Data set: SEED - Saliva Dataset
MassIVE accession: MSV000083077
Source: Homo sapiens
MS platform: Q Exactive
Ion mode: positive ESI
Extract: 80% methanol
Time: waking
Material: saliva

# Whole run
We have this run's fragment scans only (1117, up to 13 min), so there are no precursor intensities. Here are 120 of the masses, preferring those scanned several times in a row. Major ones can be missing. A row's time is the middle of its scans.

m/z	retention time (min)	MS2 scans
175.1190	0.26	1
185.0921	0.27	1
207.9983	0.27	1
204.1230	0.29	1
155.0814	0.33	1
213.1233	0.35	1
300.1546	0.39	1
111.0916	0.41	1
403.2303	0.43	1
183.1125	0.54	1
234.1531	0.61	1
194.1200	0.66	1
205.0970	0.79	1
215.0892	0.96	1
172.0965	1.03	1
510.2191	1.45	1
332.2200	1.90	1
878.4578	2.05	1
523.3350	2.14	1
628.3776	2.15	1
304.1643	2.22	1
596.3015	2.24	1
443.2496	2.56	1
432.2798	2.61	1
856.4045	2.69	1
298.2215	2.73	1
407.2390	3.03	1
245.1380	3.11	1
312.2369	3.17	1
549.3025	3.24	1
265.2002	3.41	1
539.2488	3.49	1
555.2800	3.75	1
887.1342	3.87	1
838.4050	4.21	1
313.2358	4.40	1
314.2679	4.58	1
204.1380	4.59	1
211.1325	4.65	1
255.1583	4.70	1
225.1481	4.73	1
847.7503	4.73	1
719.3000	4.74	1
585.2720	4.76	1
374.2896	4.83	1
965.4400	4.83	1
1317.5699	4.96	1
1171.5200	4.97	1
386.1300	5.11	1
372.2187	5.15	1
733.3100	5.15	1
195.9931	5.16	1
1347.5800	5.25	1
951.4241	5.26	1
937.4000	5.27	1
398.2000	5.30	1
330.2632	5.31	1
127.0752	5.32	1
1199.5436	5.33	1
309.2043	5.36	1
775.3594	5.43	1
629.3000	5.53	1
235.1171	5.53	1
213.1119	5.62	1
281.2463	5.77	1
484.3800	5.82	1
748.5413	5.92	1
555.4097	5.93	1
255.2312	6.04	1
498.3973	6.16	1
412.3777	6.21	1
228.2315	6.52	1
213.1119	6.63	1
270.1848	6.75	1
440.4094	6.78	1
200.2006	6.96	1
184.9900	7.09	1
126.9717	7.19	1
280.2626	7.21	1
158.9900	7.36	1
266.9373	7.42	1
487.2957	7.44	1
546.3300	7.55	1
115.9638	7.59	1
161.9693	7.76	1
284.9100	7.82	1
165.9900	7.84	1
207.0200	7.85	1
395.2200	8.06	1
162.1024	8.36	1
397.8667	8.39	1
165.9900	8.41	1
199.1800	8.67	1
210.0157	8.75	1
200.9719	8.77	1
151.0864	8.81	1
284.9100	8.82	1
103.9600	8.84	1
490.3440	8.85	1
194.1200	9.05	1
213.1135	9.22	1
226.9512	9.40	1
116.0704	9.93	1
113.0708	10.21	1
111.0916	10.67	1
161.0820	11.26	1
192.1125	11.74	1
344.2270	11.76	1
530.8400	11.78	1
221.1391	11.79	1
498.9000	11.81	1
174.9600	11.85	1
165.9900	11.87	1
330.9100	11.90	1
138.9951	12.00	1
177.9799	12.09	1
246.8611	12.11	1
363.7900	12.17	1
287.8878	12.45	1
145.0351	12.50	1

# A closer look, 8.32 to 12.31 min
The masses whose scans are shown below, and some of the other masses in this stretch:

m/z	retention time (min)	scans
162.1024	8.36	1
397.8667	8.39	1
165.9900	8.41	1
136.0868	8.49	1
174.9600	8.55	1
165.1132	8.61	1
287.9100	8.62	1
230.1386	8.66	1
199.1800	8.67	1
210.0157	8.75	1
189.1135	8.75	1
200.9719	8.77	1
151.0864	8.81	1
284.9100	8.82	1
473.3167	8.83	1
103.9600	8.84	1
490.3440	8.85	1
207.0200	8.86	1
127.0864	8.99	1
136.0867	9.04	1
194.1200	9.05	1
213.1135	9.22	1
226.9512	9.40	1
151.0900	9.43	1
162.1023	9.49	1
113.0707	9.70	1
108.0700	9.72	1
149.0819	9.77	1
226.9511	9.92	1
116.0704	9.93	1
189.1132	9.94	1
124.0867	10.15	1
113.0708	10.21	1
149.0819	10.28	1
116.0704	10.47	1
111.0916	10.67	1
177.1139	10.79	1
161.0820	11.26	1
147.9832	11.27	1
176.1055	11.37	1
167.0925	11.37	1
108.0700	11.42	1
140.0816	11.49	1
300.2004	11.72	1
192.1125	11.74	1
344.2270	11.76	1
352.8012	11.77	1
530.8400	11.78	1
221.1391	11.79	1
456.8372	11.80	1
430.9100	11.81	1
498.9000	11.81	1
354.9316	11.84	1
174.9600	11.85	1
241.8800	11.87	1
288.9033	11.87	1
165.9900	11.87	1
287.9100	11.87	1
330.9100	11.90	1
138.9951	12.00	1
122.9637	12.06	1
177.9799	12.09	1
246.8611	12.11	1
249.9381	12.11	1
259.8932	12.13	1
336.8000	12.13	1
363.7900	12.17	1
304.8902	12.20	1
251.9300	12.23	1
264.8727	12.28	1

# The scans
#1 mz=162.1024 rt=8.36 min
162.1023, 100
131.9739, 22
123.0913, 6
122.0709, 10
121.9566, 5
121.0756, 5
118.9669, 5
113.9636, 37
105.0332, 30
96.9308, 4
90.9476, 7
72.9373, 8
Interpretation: Tentative composition C9H12N3+. This spectrum alone may not be enough to confirm it.

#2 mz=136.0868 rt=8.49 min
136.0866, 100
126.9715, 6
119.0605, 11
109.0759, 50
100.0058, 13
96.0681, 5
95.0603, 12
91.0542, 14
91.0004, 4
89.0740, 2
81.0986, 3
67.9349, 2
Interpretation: Ion formula C7H10N3+; adduct and structure open.
Peak assignments:
m/z 95.0603 C5H7N2+ loss of C2H3N
m/z 109.0759 C6H9N2+ loss of HCN
m/z 119.0605 C7H7N2+ loss of NH3
m/z 136.0866 C7H10N3+ (precursor)

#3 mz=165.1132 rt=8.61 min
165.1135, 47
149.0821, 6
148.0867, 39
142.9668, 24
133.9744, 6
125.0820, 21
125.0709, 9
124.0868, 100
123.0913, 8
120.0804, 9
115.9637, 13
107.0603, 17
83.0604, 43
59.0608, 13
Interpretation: Ion formula C8H13N4+; adduct and structure open.
Peak assignments:
m/z 59.0608 C2H7N2+
m/z 83.0604 C4H7N2+ loss of C4H6N2
m/z 107.0603 C6H7N2+ loss of C2H6N2
m/z 123.0913 C7H11N2+ loss of CH2N2
m/z 124.0868 C6H10N3+ loss of C2H3N
m/z 125.0820 C5H9N4+ loss of C3H4
m/z 148.0867 C8H10N3+ loss of NH3
m/z 149.0821 C7H9N4+ loss of CH4
m/z 165.1135 C8H13N4+ (precursor)

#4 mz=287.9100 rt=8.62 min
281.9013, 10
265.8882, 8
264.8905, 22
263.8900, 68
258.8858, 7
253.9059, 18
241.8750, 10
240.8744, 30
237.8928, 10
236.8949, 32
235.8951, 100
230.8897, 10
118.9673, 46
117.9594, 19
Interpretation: Likely inorganic or metal-containing ion.

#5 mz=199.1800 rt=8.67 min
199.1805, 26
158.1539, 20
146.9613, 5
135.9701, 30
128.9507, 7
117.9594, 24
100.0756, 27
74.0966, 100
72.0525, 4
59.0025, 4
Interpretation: Ion C11H23N2O+, likely [M+H]+ of C11H22N2O; structure open.
Peak assignments:
m/z 74.0966 C4H12N+
m/z 100.0756 C5H10NO+ loss of C6H13N
m/z 158.1539 C9H20NO+ loss of C2H3N
m/z 199.1805 C11H23N2O+ (precursor)
Chance of each structure for C11H22N2O [M+H]+:
3-cyclohexyl-1,1-diethylurea, CCN(CC)C(=O)NC1CCCCC1: 35%
none of these: 65%

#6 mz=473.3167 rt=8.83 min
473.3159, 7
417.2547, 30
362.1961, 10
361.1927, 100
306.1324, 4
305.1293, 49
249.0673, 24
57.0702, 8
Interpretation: Ion C29H46O3P+, likely [M+H]+ of C29H45O3P; structure open. Likely class: Benzene and substituted derivatives.
Peak assignments:
m/z 57.0702 C4H9+
m/z 249.0673 C13H14O3P+
m/z 305.1293 C17H22O3P+
m/z 361.1927 C21H30O3P+
m/z 417.2547 C25H38O3P+ loss of C4H8
m/z 473.3159 C29H46O3P+ (precursor)
Chance of each structure for C29H45O3P [M+H]+:
CC(C)(C)c1ccc(OP(C)(=O)Oc2ccc(C(C)(C)C)cc2C(C)(C)C)c(C(C)(C)C)c1: 25%
bis(2,4-ditert-butylphenyl) methyl phosphite, COP(Oc1ccc(C(C)(C)C)cc1C(C)(C)C)Oc1ccc(C(C)(C)C)cc1C(C)(C)C: 14%
Cc1cc(C(C)(C)C)c(OP(O)Oc2ccc(C(C)(C)C)cc2C(C)(C)C)c(C(C)(C)C)c1: 11%
none of these: 50%

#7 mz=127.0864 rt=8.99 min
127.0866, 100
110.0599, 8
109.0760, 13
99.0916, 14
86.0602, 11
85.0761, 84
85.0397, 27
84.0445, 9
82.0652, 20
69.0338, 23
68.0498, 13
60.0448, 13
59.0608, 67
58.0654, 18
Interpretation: Ion C6H11N2O+, likely [M+H]+ of C6H10N2O; structure open.
Peak assignments:
m/z 58.0654 C3H8N+ loss of C3H3NO
m/z 59.0608 C2H7N2+ loss of C4H4O
m/z 60.0448 C2H6NO+ loss of C4H5N
m/z 68.0498 C4H6N+ loss of C2H5NO
m/z 69.0338 C4H5O+ loss of C2H6N2
m/z 82.0652 C5H8N+ loss of CH3NO
m/z 84.0445 C4H6NO+ loss of C2H5N
m/z 85.0397 C3H5N2O+ loss of C3H6
m/z 85.0761 C4H9N2+ loss of C2H2O
m/z 86.0602 C4H8NO+ loss of C2H3N
m/z 99.0916 C5H11N2+ loss of CO
m/z 109.0760 C6H9N2+ loss of H2O
m/z 110.0599 C6H8NO+ loss of NH3
m/z 127.0866 C6H11N2O+ (precursor)
Chance of each structure for C6H10N2O [M+H]+:
2,4-dimethyl-4,5-dihydro-1H-pyrimidin-6-one, CC1=NC(C)CC(=O)N1: 45%
2-methyl-1,4,5,6-tetrahydro-1,3-diazepin-7-one, CC1=NCCCC(=O)N1: 6%
none of these: 49%

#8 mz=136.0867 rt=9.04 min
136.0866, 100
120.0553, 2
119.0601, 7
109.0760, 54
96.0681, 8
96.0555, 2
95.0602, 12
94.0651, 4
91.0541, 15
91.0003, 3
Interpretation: Ion formula C7H10N3+; adduct and structure open.
Peak assignments:
m/z 94.0651 C6H8N+ loss of CH2N2
m/z 95.0602 C5H7N2+ loss of C2H3N
m/z 96.0555 C4H6N3+ loss of C3H4
m/z 109.0760 C6H9N2+ loss of HCN
m/z 119.0601 C7H7N2+ loss of NH3
m/z 120.0553 C6H6N3+ loss of CH4
m/z 136.0866 C7H10N3+ (precursor)

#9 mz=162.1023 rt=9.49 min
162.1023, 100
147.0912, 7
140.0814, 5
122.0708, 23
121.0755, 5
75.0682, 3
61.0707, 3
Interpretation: Ion C9H12N3+, likely [M+H]+ of C9H11N3; structure open.
Peak assignments:
m/z 121.0755 C7H9N2+ loss of C2H3N
m/z 122.0708 C6H8N3+ loss of C3H4
m/z 162.1023 C9H12N3+ (precursor)

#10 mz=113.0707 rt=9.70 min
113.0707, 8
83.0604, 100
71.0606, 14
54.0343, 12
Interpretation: Ion formula C5H9N2O+; adduct and structure open.
Peak assignments:
m/z 54.0343 C3H4N+ loss of C2H5NO
m/z 71.0606 C3H7N2+ loss of C2H2O
m/z 83.0604 C4H7N2+ loss of CH2O
m/z 113.0707 C5H9N2O+ (precursor)
Chance of each structure for C5H8N2O [M+H]+:
2H-pyrimidin-1-ylmethanol, OCN1C=CC=NC1: 24%
N#CCCN1COC1 (in silico): 3%
none of these: 73%

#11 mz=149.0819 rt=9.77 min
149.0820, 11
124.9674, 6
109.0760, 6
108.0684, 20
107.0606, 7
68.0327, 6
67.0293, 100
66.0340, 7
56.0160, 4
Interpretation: Ion formula C7H9N4+; adduct and structure open.
Peak assignments:
m/z 66.0340 C4H4N+ loss of C3H5N3
m/z 67.0293 C3H3N2+ loss of C4H6N2
m/z 107.0606 C6H7N2+ loss of CH2N2
m/z 108.0684 C6H8N2+•
m/z 109.0760 C6H9N2+ loss of CN2
m/z 149.0820 C7H9N4+ (precursor)

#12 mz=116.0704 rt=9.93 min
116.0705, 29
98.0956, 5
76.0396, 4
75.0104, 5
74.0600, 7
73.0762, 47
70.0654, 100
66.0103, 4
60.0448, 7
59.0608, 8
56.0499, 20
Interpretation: [M+H]+ of C5H9NO2: Proline, O=C(O)C1CCCN1. Likely class: Carboxylic acids and derivatives.
Peak assignments:
m/z 56.0499 C3H6N+ loss of C2H4O2
m/z 60.0448 C2H6NO+ loss of C3H4O
m/z 70.0654 C4H8N+ pyrrolinium (proline/pyrrolidine immonium)
m/z 74.0600 C3H8NO+ loss of C2H2O
m/z 76.0396 C2H6NO2+ loss of C3H4
m/z 116.0705 C5H10NO2+ (precursor)
Chance of each structure for C5H9NO2 [M+H]+:
Proline, O=C(O)C1CCCN1: 92%
none of these: 8%

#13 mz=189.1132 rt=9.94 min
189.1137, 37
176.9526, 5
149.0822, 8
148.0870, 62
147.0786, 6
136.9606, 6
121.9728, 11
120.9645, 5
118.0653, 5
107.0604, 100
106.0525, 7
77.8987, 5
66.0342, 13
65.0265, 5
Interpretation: Ion formula C10H13N4+; adduct and structure open.
Peak assignments:
m/z 66.0342 C4H4N+
m/z 107.0604 C6H7N2+ loss of C4H6N2
m/z 118.0653 C8H8N+ loss of C2H5N3
m/z 148.0870 C8H10N3+ loss of C2H3N
m/z 149.0822 C7H9N4+ loss of C3H4
m/z 189.1137 C10H13N4+ (precursor)

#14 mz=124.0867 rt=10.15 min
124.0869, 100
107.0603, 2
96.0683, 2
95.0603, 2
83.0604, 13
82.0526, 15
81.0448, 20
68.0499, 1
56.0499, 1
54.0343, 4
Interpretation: Ion formula C6H10N3+; adduct and structure open.
Peak assignments:
m/z 54.0343 C3H4N+ loss of C3H6N2
m/z 56.0499 C3H6N+ loss of C3H4N2
m/z 68.0499 C4H6N+ loss of C2H4N2
m/z 81.0448 C4H5N2+ loss of C2H5N
m/z 83.0604 C4H7N2+ loss of C2H3N
m/z 95.0603 C5H7N2+ loss of CH3N
m/z 107.0603 C6H7N2+ loss of NH3
m/z 124.0869 C6H10N3+ (precursor)

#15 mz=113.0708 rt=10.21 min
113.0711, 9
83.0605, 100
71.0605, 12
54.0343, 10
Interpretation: Ion formula C5H9N2O+; adduct and structure open.
Peak assignments:
m/z 54.0343 C3H4N+ loss of C2H5NO
m/z 71.0605 C3H7N2+ loss of C2H2O
m/z 83.0605 C4H7N2+ loss of CH2O
m/z 113.0711 C5H9N2O+ (precursor)
Chance of each structure for C5H8N2O [M+H]+:
2H-pyrimidin-1-ylmethanol, OCN1C=CC=NC1: 24%
N#CCCN1COC1 (in silico): 3%
none of these: 73%

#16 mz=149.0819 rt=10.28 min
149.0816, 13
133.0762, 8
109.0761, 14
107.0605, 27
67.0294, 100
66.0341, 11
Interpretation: Ion formula C7H9N4+; adduct and structure open.
Peak assignments:
m/z 66.0341 C4H4N+ loss of C3H5N3
m/z 67.0294 C3H3N2+ loss of C4H6N2
m/z 107.0605 C6H7N2+ loss of CH2N2
m/z 109.0761 C6H9N2+ loss of CN2
m/z 149.0816 C7H9N4+ (precursor)

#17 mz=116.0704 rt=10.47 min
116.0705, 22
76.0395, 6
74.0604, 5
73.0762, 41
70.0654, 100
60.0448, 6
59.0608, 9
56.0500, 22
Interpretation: [M+H]+ of C5H9NO2: Proline, O=C(O)C1CCCN1. Likely class: Carboxylic acids and derivatives.
Peak assignments:
m/z 56.0500 C3H6N+ loss of C2H4O2
m/z 60.0448 C2H6NO+ loss of C3H4O
m/z 70.0654 C4H8N+ pyrrolinium (proline/pyrrolidine immonium)
m/z 74.0604 C3H8NO+ loss of C2H2O
m/z 76.0395 C2H6NO2+ loss of C3H4
m/z 116.0705 C5H10NO2+ (precursor)
Chance of each structure for C5H9NO2 [M+H]+:
Proline, O=C(O)C1CCCN1: 92%
none of these: 8%

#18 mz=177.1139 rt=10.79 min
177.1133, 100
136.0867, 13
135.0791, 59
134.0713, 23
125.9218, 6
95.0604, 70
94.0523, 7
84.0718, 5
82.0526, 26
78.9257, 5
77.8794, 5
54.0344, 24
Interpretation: Ion C9H13N4+, likely [M+H]+ of C9H12N4; structure open.
Peak assignments:
m/z 54.0344 C3H4N+
m/z 94.0523 C5H6N2+•
m/z 95.0604 C5H7N2+ loss of C4H6N2
m/z 134.0713 C7H8N3+ loss of C2H5N
m/z 135.0791 C7H9N3+•
m/z 136.0867 C7H10N3+ loss of C2H3N
m/z 177.1133 C9H13N4+ (precursor)

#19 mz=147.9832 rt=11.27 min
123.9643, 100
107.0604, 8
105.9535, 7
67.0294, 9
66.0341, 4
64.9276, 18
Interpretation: Likely inorganic or metal-containing ion.

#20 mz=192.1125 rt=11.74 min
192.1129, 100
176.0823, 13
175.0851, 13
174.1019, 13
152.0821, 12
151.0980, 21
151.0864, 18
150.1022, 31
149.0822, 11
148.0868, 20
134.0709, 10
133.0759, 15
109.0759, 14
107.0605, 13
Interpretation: Tentative composition C10H14N3O+.
Peak assignments:
m/z 107.0605 C6H7N2+ loss of C4H7NO
m/z 109.0759 C6H9N2+ loss of C4H5NO
m/z 133.0759 C8H9N2+ loss of C2H5NO
m/z 134.0709 C7H8N3+ loss of C3H6O
m/z 148.0868 C8H10N3+ loss of C2H4O
m/z 150.1022 C8H12N3+ loss of C2H2O
m/z 151.0864 C8H11N2O+ loss of C2H3N
m/z 152.0821 C7H10N3O+ loss of C3H4
m/z 174.1019 C10H12N3+ loss of H2O
m/z 176.0823 C9H10N3O+ loss of CH4
m/z 192.1129 C10H14N3O+ (precursor)

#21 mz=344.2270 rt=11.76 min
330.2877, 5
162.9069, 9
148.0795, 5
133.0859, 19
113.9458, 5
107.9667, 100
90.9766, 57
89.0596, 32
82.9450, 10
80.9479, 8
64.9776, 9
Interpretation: Tentative composition C14H34NO8+. Much of the strong signal is not assigned to this ion.

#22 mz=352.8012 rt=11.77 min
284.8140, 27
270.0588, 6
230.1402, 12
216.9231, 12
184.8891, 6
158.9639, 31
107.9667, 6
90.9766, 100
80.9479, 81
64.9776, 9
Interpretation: Likely inorganic or metal-containing ion.

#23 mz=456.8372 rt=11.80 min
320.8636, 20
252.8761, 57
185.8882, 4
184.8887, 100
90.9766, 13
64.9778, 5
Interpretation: Likely inorganic or metal-containing ion.

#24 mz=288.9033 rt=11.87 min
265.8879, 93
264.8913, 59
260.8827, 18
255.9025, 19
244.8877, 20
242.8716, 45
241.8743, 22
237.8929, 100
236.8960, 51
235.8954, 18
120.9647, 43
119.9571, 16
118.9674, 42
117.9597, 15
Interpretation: Likely inorganic or metal-containing ion.

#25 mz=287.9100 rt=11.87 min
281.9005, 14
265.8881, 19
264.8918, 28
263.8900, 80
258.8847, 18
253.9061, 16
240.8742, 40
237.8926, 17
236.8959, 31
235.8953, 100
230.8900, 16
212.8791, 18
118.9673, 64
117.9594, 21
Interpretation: Likely inorganic or metal-containing ion.

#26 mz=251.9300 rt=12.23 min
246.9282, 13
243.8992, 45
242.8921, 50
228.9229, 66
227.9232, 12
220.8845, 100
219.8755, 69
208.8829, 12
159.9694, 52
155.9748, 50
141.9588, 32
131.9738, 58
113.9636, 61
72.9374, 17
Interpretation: Likely inorganic or metal-containing ion.

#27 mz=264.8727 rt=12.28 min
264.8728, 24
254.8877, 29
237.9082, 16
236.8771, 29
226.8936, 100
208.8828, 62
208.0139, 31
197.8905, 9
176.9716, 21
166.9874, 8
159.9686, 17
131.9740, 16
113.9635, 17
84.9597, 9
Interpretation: Likely inorganic or metal-containing ion.

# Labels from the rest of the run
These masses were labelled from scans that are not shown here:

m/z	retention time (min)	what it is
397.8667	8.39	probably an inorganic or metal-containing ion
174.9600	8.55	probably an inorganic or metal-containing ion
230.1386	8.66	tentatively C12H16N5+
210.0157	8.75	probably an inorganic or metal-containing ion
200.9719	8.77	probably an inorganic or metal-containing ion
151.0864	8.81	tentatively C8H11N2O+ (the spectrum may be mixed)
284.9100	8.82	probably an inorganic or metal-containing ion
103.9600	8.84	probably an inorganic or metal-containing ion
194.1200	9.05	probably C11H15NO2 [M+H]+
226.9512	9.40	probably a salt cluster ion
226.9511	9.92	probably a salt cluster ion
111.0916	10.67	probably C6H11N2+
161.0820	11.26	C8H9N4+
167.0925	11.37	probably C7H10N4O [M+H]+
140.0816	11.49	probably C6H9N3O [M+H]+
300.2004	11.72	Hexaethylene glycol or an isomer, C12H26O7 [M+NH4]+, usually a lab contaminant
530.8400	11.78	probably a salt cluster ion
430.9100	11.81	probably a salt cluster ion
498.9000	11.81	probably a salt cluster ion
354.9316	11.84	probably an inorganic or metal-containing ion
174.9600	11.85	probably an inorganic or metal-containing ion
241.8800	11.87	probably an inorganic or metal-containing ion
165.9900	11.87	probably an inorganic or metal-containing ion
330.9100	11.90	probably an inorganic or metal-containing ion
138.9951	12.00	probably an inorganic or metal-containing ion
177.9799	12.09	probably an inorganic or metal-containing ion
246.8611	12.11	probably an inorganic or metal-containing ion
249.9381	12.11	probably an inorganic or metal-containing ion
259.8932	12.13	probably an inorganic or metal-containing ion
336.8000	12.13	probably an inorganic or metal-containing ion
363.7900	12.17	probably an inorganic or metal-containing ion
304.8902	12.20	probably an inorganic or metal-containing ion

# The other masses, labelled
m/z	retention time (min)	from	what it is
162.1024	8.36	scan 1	tentatively C9H12N3+
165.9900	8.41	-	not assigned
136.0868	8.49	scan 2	C7H10N3+
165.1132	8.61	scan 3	C8H13N4+
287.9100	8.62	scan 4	probably an inorganic or metal-containing ion
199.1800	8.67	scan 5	probably C11H22N2O [M+H]+
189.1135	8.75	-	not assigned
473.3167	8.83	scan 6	probably C29H45O3P [M+H]+
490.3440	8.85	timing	probably [M+NH4]+ of the molecule that gives 473.3167 (C29H45O3P)
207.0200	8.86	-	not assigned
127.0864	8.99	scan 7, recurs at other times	probably C6H10N2O [M+H]+ (perhaps background, or a peak's tail)
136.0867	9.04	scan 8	C7H10N3+
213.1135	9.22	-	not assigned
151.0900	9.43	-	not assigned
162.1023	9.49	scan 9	probably C9H11N3 [M+H]+
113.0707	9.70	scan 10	C5H9N2O+
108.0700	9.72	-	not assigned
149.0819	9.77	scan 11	C7H9N4+
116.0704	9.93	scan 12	Proline, C5H9NO2 [M+H]+
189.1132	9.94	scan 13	C10H13N4+
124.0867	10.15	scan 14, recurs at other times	C6H10N3+ (perhaps background, or a peak's tail)
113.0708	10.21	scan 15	C5H9N2O+
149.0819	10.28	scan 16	C7H9N4+
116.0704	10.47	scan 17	Proline, C5H9NO2 [M+H]+
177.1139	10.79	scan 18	probably C9H12N4 [M+H]+
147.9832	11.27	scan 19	probably an inorganic or metal-containing ion
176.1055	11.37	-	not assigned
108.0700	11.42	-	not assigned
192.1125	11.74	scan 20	tentatively C10H14N3O+
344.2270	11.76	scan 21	tentatively C14H34NO8+ (the spectrum may be mixed)
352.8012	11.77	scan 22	probably an inorganic or metal-containing ion
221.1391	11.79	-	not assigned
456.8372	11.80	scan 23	probably an inorganic or metal-containing ion
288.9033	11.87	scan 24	probably an inorganic or metal-containing ion
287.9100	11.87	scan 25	probably an inorganic or metal-containing ion
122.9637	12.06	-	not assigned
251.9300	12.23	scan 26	probably an inorganic or metal-containing ion
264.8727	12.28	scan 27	probably an inorganic or metal-containing ion

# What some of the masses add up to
- At 8.83 min, 2 masses probably come from one molecule, C29H45O3P: 473.3167 [M+H]+ and 490.3440 [M+NH4]+.